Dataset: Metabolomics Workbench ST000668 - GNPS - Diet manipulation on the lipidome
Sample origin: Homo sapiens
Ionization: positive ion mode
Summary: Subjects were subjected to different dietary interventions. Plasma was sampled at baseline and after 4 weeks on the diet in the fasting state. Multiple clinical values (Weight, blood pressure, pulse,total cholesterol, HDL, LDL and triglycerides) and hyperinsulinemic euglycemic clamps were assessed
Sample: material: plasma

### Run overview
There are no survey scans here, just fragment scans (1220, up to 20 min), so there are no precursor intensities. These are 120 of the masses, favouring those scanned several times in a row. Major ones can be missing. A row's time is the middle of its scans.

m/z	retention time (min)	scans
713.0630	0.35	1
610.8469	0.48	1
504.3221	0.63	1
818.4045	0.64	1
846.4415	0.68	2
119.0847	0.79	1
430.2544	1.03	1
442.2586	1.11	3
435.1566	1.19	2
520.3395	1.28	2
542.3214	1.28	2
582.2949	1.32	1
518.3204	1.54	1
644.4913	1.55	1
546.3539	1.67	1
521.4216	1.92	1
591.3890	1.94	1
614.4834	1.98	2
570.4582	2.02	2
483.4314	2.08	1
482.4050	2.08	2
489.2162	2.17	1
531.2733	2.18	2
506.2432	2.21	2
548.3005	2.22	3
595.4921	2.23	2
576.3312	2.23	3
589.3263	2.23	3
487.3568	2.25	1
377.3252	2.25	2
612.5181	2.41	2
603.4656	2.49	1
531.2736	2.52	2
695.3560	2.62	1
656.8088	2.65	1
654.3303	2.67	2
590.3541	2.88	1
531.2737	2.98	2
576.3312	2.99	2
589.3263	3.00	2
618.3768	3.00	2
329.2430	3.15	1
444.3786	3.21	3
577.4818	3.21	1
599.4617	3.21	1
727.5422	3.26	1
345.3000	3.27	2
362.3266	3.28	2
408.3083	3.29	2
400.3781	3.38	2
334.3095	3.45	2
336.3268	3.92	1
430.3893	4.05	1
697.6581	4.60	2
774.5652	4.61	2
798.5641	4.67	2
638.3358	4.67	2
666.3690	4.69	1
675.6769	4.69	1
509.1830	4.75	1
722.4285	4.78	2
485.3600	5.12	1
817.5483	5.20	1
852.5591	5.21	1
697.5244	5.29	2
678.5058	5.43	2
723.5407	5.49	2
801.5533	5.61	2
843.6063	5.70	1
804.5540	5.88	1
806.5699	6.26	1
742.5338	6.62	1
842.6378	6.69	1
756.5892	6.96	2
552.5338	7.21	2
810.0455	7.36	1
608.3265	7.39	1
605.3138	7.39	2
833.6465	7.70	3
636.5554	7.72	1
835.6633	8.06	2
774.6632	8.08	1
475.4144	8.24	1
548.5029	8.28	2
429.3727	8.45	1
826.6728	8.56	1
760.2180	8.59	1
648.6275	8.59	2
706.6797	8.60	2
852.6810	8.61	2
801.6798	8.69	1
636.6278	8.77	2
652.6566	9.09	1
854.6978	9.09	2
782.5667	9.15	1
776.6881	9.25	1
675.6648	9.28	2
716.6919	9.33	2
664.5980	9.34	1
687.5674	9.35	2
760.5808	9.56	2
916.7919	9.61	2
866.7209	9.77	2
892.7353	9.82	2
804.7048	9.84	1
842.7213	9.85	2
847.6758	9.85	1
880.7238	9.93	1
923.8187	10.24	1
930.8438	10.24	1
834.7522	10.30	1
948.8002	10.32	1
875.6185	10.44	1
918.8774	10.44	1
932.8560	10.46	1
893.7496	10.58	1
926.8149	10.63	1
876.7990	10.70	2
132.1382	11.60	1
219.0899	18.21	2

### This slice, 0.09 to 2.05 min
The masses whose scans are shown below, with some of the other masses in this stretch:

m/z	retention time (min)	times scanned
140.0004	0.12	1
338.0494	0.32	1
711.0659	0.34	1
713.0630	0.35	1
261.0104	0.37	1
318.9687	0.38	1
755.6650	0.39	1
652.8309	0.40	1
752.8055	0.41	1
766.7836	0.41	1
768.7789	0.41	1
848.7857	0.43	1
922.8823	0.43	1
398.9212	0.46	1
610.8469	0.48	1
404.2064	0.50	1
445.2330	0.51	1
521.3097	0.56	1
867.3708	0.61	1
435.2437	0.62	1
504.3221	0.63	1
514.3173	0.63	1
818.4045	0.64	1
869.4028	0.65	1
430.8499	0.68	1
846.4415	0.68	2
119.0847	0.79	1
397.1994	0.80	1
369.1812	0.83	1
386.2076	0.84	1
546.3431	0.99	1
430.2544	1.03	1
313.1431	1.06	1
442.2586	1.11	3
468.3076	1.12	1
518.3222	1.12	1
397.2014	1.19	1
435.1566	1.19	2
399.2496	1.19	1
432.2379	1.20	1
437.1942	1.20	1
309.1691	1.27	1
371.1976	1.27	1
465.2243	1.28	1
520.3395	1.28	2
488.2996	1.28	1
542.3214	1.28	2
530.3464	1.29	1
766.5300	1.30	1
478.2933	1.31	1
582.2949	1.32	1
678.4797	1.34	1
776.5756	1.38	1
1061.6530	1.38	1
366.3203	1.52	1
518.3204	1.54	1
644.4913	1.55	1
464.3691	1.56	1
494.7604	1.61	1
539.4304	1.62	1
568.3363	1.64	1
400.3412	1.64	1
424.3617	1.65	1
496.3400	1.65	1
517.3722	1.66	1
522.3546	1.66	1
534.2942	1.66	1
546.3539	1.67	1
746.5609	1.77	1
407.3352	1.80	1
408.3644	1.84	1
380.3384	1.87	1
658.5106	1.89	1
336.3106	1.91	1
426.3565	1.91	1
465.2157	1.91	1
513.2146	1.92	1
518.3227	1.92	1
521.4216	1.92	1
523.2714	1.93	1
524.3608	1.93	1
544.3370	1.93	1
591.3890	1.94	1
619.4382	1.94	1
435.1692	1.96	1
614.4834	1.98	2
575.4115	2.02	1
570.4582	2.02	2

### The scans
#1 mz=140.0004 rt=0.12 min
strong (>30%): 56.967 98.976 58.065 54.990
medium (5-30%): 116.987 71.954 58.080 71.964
Likely inorganic or metal-containing ion.

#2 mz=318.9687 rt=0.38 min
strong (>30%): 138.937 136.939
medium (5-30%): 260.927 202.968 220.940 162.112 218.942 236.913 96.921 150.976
Likely inorganic or metal-containing ion.

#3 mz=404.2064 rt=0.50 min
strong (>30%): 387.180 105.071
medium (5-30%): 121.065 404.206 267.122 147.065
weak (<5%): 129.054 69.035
Likely formula C22H26O6 ([M+NH4]+, ion C22H30NO6+).
Peaks: 404.206 precursor; 387.180 C22H27O6+; 267.122 C14H19O5+; 147.065 C6H11O4+; 129.054 C6H9O3+; 121.065 C8H9O+; 105.071 C8H9+
Ranked candidates for C22H26O6 [M+NH4]+: Cc1ccc(C2OC3COC(c4ccc(C)cc4)OC3C(C(O)CO)O2)cc1 47%; Cc1cccc(C2OC3COC(c4cccc(C)c4)OC3C(C(O)CO)O2)c1 6%; Cc1ccccc1C1OC2COC(c3ccccc3C)OC2C(C(O)CO)O1 5%; Cc1ccc(C2OCC(C3OC(c4ccc(C)cc4)OC3C(O)CO)O2)cc1 4%; not listed 38%

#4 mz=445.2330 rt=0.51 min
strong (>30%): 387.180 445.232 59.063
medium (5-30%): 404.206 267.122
Ion formula C24H33N2O6+; adduct and structure open. Another ion of the same compound would help confirm this.
Peaks: 445.232 precursor; 404.206 C22H30NO6+; 387.180 C22H27O6+; 267.122 C14H19O5+

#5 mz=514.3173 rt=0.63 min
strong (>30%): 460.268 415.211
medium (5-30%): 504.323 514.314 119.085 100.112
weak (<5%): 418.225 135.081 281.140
By mass alone: 100.112 C6H14N+. Ranked ion formulas (unconfirmed): C30H44NO6+ 0.23.

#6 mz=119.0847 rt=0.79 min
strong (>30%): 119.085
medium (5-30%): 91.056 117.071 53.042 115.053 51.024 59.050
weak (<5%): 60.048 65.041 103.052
Ion formula probably C9H11+. This scan alone may not settle the call.

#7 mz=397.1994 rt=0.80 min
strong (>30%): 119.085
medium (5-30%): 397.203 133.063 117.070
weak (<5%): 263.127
Ion formula C24H29O5+; adduct and structure open.
Peaks: 397.203 precursor; 119.085 C9H11+; 117.070 C9H9+
Ranked candidates for C24H30O6 [M+H-H2O]+: Dimethyldibenzylidene sorbitol, Cc1ccc(C2OC3COC(c4ccc(C)c(C)c4)OC3C(C(O)CO)O2)cc1C 21%; Cc1ccc(C)c(C2OC3COC(c4cc(C)ccc4C)OC3C(C(O)CO)O2)c1 7%; not listed 72%

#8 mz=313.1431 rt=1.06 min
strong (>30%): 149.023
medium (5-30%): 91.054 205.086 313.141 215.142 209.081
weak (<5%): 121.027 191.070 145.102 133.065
Ion formula C19H21O4+; adduct and structure open. Likely class: Benzene and substituted derivatives.
Peaks: 313.141 precursor; 215.142 C15H19O+; 209.081 C11H13O4+; 205.086 C12H13O3+; 191.070 C11H11O3+; 149.023 C8H5O3+; 121.027 C7H5O2+; 91.054 C7H7+

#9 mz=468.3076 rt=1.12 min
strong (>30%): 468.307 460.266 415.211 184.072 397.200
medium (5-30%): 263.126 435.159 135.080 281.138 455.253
lysophosphatidylcholine; LPC 14:0; C22H46NO7P; [M+H]+.
Peaks: 468.307 precursor; 184.072 C5H15NO4P+; 135.080 C9H11O+

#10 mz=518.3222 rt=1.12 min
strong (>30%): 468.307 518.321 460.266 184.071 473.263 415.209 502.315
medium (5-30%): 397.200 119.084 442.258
[M+H]+ of LPC 18:3, C26H48NO7P (rule-based lipid annotation).
Peaks: 518.321 precursor; 473.263 C24H42O7P+; 468.307 C22H47NO7P+; 415.209 C20H34NO6P+•

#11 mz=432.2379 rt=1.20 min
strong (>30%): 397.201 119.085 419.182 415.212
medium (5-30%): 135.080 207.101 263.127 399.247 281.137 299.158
Mass differences fit NH3 to 415.212, H2O + NH3 to 397.201. By mass alone: 119.085 C9H11+.

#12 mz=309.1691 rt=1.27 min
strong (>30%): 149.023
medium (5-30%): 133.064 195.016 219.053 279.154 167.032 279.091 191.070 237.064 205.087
Likely formula C17H24O5 ([M+H]+, ion C17H25O5+). Likely class: Benzene and substituted derivatives.
Peaks: 205.087 C12H13O3+; 191.070 C11H11O3+; 149.023 C8H5O3+; 133.064 C9H9O+

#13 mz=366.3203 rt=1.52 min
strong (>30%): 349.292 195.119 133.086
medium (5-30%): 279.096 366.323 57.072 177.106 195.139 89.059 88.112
Tentatively 2-[2-[2-(2-undecoxyethoxy)ethoxy]ethoxy]ethanol, CCCCCCCCCCCOCCOCCOCCOCCO or a related isomer (C19H40O5, [M+NH4]+). Likely class: Organooxygen compounds.
Peaks: 366.323 precursor; 349.292 C19H41O5+; 195.139 C12H19O2+

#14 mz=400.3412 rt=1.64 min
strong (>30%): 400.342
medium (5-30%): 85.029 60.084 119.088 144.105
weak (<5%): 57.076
Ion formula C23H46NO4+; adduct and structure open.

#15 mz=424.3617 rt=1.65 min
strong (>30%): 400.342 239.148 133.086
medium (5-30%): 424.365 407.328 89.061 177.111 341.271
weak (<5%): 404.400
Ion formula probably C22H50NO6+.

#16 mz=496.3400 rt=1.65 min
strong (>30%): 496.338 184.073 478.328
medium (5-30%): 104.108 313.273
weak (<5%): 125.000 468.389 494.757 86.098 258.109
Level 3: LPC 16:0 | C24H50NO7P | [M+H]+.
Peaks: 496.338 precursor; 478.328 C24H49NO6P+; 313.273 C19H37O3+; 258.109 C8H21NO6P+; 184.073 C5H15NO4P+; 125.000 C2H6O4P+; 104.108 C5H14NO+

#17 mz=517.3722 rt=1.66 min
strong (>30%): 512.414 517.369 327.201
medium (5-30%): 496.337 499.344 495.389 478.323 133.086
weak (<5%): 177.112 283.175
Ion formula C26H54NaO8+; adduct and structure open. Another ion of the same compound would help confirm this. Some main peaks are unassigned, so the spectrum may be mixed.

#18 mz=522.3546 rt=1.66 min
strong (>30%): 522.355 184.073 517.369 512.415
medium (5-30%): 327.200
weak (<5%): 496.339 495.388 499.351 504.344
Ion formula C26H53NO7P+; adduct and structure open. This scan alone may not settle the call.

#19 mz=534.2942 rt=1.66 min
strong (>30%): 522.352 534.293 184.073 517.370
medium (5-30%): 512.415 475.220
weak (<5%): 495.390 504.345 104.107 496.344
Comes out with scan 16, and the two masses fit one molecule, C24H50NO7P, as [M+H]+ there and [M+K]+ here. So this ion is probably C24H50KNO7P+.

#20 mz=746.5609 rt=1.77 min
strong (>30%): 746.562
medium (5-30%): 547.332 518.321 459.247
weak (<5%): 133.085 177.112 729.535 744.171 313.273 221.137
Ion formula probably C37H80NO13+.
Peaks: 746.562 precursor; 729.535 C37H77O13+; 547.332 C24H51O13+; 518.321 C22H48NO12+; 313.273 C19H37O3+; 221.137 C10H21O5+; 177.112 C8H17O4+; 133.085 C6H13O3+

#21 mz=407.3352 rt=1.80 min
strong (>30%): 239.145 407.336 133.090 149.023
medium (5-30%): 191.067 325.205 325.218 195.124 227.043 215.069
Ion formula probably C22H47O6+. May be an in-source fragment. Some main peaks are unassigned, so the spectrum may be mixed.

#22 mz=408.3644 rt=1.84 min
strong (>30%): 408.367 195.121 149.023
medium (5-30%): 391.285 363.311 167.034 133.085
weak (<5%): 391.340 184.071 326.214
Tentatively 2-[2-[2-(2-tetradecoxyethoxy)ethoxy]ethoxy]ethanol, CCCCCCCCCCCCCCOCCOCCOCCOCCO or a related isomer (C22H46O5, [M+NH4]+). Likely class: Organooxygen compounds.
Peaks: 408.367 precursor; 391.340 C22H47O5+; 363.311 C20H43O5+; 195.121 C8H19O5+
Ranked candidates for C22H46O5 [M+NH4]+: 2-[2-[2-(2-tetradecoxyethoxy)ethoxy]ethoxy]ethanol, CCCCCCCCCCCCCCOCCOCCOCCOCCO 34%; not listed 66%

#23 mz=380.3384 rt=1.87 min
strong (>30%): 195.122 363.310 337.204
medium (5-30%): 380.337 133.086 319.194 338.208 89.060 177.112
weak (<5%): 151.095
Tentatively 3,6,9,12-Tetraoxatetracosan-1-ol, CCCCCCCCCCCCOCCOCCOCCOCCO or a related isomer (C20H42O5, [M+NH4]+). Likely class: Organooxygen compounds.
Peaks: 380.337 precursor; 363.310 C20H43O5+; 195.122 C8H19O5+

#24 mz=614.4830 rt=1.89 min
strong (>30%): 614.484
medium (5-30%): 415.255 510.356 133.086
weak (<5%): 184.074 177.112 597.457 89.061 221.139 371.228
Likely formula C31H64O10 ([M+NH4]+, ion C31H68NO10+).
Peaks: 614.484 precursor; 597.457 C31H65O10+; 415.255 C18H39O10+; 221.139 C10H21O5+; 177.112 C8H17O4+; 133.086 C6H13O3+; 89.061 C4H9O2+
Ranked candidates for C31H64O10 [M+NH4]+: CCCCCCCCCCCCCOCCOCCOCCOCCOCCOCCOCCOCCOCCO 5%; CCCCCCCC(CCCCC)OCCOCCOCCOCCOCCOCCOCCOCCOCCO 5%; CCCCCCCCCCCC(C)OCCOCCOCCOCCOCCOCCOCCOCCOCCO (in silico) 3%; not listed 87%

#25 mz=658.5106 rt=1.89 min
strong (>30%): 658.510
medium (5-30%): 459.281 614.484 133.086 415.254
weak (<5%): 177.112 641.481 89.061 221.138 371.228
Ion formula probably C33H72NO11+. This scan alone may not settle the call.
Peaks: 658.510 precursor; 641.481 C33H69O11+; 459.281 C20H43O11+; 415.254 C18H39O10+; 371.228 C16H35O9+; 221.138 C10H21O5+; 177.112 C8H17O4+; 133.086 C6H13O3+; 89.061 C4H9O2+
Ranked candidates for C33H68O11 [M+NH4]+: CCCCCCCCCCCC(C)OCCOCCOCCOCCOCCOCCOCCOCCOCCOCCO 18%; C13-Alcohol-10-ethoxylate, CCCCCCCCCCCCCOCCOCCOCCOCCOCCOCCOCCOCCOCCOCCO 7%; not listed 75%

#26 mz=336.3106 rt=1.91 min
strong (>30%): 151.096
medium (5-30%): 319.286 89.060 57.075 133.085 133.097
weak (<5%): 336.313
Likely Triethylene Glycol Monododecyl Ether, CCCCCCCCCCCCOCCOCCOCCO or a close isomer (C18H38O4, [M+NH4]+). Likely class: Organooxygen compounds. This scan alone may not settle the call.
Peaks: 336.313 precursor; 319.286 C18H39O4+; 151.096 C6H15O4+

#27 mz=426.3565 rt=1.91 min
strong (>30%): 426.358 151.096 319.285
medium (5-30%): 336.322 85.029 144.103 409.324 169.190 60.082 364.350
Ranked ion formulas (unconfirmed): C25H48NO4+ 0.66. Top candidate: [M+H]+ of C25H47NO4. If C25H48NO4+: fragments: 319.285 C18H39O4+, 151.096 C6H15O4+, 85.029 C4H5O2+.

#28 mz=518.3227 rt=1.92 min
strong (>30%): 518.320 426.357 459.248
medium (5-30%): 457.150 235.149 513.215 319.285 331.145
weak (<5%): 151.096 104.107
A weak lead: LPC 16:0, C24H50NO7P, [M+Na]+.
Peaks: 518.320 precursor; 459.248 C21H41NaO7P+; 426.357 C23H49NNaO4+; 319.285 C18H39O4+; 235.149 C18H19+; 151.096 C6H15O4+; 104.107 C5H14NO+

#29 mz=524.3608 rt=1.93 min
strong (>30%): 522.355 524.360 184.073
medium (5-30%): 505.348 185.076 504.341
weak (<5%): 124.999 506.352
Ion formula probably C26H53NO7P+. The selected precursor is its M+2 isotope peak.

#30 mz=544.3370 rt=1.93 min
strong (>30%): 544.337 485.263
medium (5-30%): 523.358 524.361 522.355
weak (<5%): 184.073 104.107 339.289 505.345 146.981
Ion formula C26H52NNaO7P+; adduct and structure open. This scan alone may not settle the call.

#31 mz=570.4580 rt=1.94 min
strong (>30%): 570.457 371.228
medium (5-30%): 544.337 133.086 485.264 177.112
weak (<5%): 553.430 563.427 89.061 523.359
Likely formula C29H60O9 ([M+NH4]+, ion C29H64NO9+).
Peaks: 570.457 precursor; 553.430 C29H61O9+; 371.228 C16H35O9+; 177.112 C8H17O4+; 133.086 C6H13O3+
Ranked candidates for C29H60O9 [M+NH4]+: CCCCCCCCCCCC(C)OCCOCCOCCOCCOCCOCCOCCOCCO 23%; CCCCCCCCCCCCCOCCOCCOCCOCCOCCOCCOCCOCCO 6%; CCCCCCC(CCCCCC)OCCOCCOCCOCCOCCOCCOCCOCCO (in silico) 3%; not listed 68%

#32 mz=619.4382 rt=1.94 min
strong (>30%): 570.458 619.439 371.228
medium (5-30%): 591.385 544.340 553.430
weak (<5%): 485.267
Appears at about the same time as scan 24, and together they fit one molecule, C31H64O10, as [M+NH4]+ there and [M+Na]+ here. So this ion is probably C31H64NaO10+.

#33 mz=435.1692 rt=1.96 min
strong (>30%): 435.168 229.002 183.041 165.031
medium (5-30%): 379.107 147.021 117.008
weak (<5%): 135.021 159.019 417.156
Likely formula C19H32O7P2 ([M+H]+, ion C19H33O7P2+). Likely class: Benzene and substituted derivatives.
Peaks: 435.168 precursor; 417.156 C19H31O6P2+; 379.107 C15H25O7P2+; 229.002 C5H11O6P2+; 165.031 C5H10O4P+; 159.019 C6H8O3P+; 147.021 C5H8O3P+; 135.021 C4H8O3P+
Ranked candidates for C19H32O7P2 [M+H]+: CC(C)(C)c1ccc(OP2OCC(CO)(COP(O)O)CO2)c(C(C)(C)C)c1 (in silico) 20%; not listed 80%

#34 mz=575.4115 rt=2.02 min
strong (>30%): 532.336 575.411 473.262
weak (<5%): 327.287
Elutes with scan 31, and the two masses fit one molecule, C29H60O9, as [M+NH4]+ there and [M+Na]+ here. So this ion is probably C29H60NaO9+.

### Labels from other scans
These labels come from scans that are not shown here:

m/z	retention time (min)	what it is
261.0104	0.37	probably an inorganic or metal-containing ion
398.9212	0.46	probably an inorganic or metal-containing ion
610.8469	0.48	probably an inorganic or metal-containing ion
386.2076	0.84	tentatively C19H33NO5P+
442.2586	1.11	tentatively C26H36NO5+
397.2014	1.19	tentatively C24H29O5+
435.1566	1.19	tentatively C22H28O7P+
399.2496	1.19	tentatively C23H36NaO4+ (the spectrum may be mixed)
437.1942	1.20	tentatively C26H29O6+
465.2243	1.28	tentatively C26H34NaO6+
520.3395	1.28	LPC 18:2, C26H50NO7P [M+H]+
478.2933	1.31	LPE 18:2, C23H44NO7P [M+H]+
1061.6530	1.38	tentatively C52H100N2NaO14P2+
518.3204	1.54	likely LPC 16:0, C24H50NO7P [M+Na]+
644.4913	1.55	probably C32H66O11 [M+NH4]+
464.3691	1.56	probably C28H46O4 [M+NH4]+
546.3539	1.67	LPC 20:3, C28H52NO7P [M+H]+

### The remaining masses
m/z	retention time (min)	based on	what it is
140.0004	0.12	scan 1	probably an inorganic or metal-containing ion
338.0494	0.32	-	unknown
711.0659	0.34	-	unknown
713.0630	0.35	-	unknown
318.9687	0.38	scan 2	probably an inorganic or metal-containing ion
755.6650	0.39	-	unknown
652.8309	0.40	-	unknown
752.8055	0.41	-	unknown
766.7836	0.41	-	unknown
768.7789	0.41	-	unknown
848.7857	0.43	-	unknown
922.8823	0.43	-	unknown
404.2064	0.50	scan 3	probably C22H26O6 [M+NH4]+
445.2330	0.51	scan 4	probably C24H33N2O6+
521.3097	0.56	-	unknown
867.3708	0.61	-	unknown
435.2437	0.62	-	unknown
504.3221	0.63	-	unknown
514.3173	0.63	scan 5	unknown
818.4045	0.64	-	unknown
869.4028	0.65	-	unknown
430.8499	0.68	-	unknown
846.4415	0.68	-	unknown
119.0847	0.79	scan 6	tentatively C9H11+
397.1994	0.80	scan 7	C24H29O5+
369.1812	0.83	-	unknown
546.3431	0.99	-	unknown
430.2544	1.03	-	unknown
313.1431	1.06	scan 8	C19H21O4+
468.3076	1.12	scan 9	LPC 14:0, C22H46NO7P [M+H]+
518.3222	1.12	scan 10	LPC 18:3, C26H48NO7P [M+H]+
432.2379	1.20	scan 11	unknown
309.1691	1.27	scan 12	probably C17H24O5 [M+H]+
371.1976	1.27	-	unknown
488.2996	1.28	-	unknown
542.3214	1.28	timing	probably [M+Na]+ of the molecule that gives 520.3395 (LPC 18:2)
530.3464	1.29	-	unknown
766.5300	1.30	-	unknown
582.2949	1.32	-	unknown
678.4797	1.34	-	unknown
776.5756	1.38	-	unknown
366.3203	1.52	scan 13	tentatively 2-[2-[2-(2-undecoxyethoxy)ethoxy]ethoxy]ethanol or an isomer, C19H40O5 [M+NH4]+, usually a lab contaminant
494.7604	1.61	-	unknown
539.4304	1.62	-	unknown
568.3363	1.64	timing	probably [M+Na]+ of the molecule that gives 546.3539 (LPC 20:3)
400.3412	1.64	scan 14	probably C23H46NO4+
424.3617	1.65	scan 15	tentatively C22H50NO6+, in a PEG-type series, so probably a contaminant
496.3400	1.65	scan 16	LPC 16:0, C24H50NO7P [M+H]+
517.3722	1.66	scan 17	probably C26H54NaO8+ (the spectrum may be mixed)
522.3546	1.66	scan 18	probably C26H53NO7P+
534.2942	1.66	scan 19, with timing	probably [M+K]+ of the molecule that gives 496.3400 (LPC 16:0)
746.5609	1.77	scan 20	tentatively C37H80NO13+
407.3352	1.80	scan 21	tentatively C22H47O6+ (the spectrum may be mixed)
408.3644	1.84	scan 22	tentatively 2-[2-[2-(2-tetradecoxyethoxy)ethoxy]ethoxy]ethanol or an isomer, C22H46O5 [M+NH4]+, usually a lab contaminant
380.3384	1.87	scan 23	tentatively 3,6,9,12-Tetraoxatetracosan-1-ol or an isomer, C20H42O5 [M+NH4]+, usually a lab contaminant
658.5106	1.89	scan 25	tentatively C33H72NO11+, in a PEG-type series, so probably a contaminant
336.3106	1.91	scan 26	likely Triethylene Glycol Monododecyl Ether or an isomer, C18H38O4 [M+NH4]+, usually a lab contaminant
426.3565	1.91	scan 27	unknown
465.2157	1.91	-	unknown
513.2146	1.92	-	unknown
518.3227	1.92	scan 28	tentatively LPC 16:0, C24H50NO7P [M+Na]+
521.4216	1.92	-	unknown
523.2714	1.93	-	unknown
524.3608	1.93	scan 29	perhaps an isotope peak of C26H53NO7P+
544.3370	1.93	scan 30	probably C26H52NNaO7P+
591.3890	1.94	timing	probably [M+K]+ of the molecule that gives 570.4582 (C29H60O9), in a PEG-type series, so probably a contaminant
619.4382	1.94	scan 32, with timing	probably [M+Na]+ of the molecule that gives 614.4834 (C31H64O10), in a PEG-type series, so probably a contaminant
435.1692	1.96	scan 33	probably C19H32O7P2 [M+H]+
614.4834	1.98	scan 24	probably C31H64O10 [M+NH4]+, in a PEG-type series, so probably a contaminant
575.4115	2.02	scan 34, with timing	probably [M+Na]+ of the molecule that gives 570.4582 (C29H60O9), in a PEG-type series, so probably a contaminant
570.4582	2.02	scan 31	probably C29H60O9 [M+NH4]+, in a PEG-type series, so probably a contaminant

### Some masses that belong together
- At 1.28 min, 2 masses probably come from one molecule, LPC 18:2 (C26H50NO7P): 520.3395 [M+H]+ and 542.3214 [M+Na]+.
- At 1.65 min, 2 masses probably come from one molecule, LPC 16:0 (C24H50NO7P): 496.3400 [M+H]+ and 534.2942 [M+K]+.
- At 1.67 min, 2 masses probably come from one molecule, LPC 20:3 (C28H52NO7P): 546.3539 [M+H]+ and 568.3363 [M+Na]+.
- At 1.98 min, 2 masses probably come from one molecule, C31H64O10, in a PEG-type series, so probably a contaminant: 614.4834 [M+NH4]+ and 619.4382 [M+Na]+.
- At 2.02 min, 3 masses probably come from one molecule, C29H60O9, in a PEG-type series, so probably a contaminant: 570.4582 [M+NH4]+, 575.4115 [M+Na]+ and 591.3890 [M+K]+.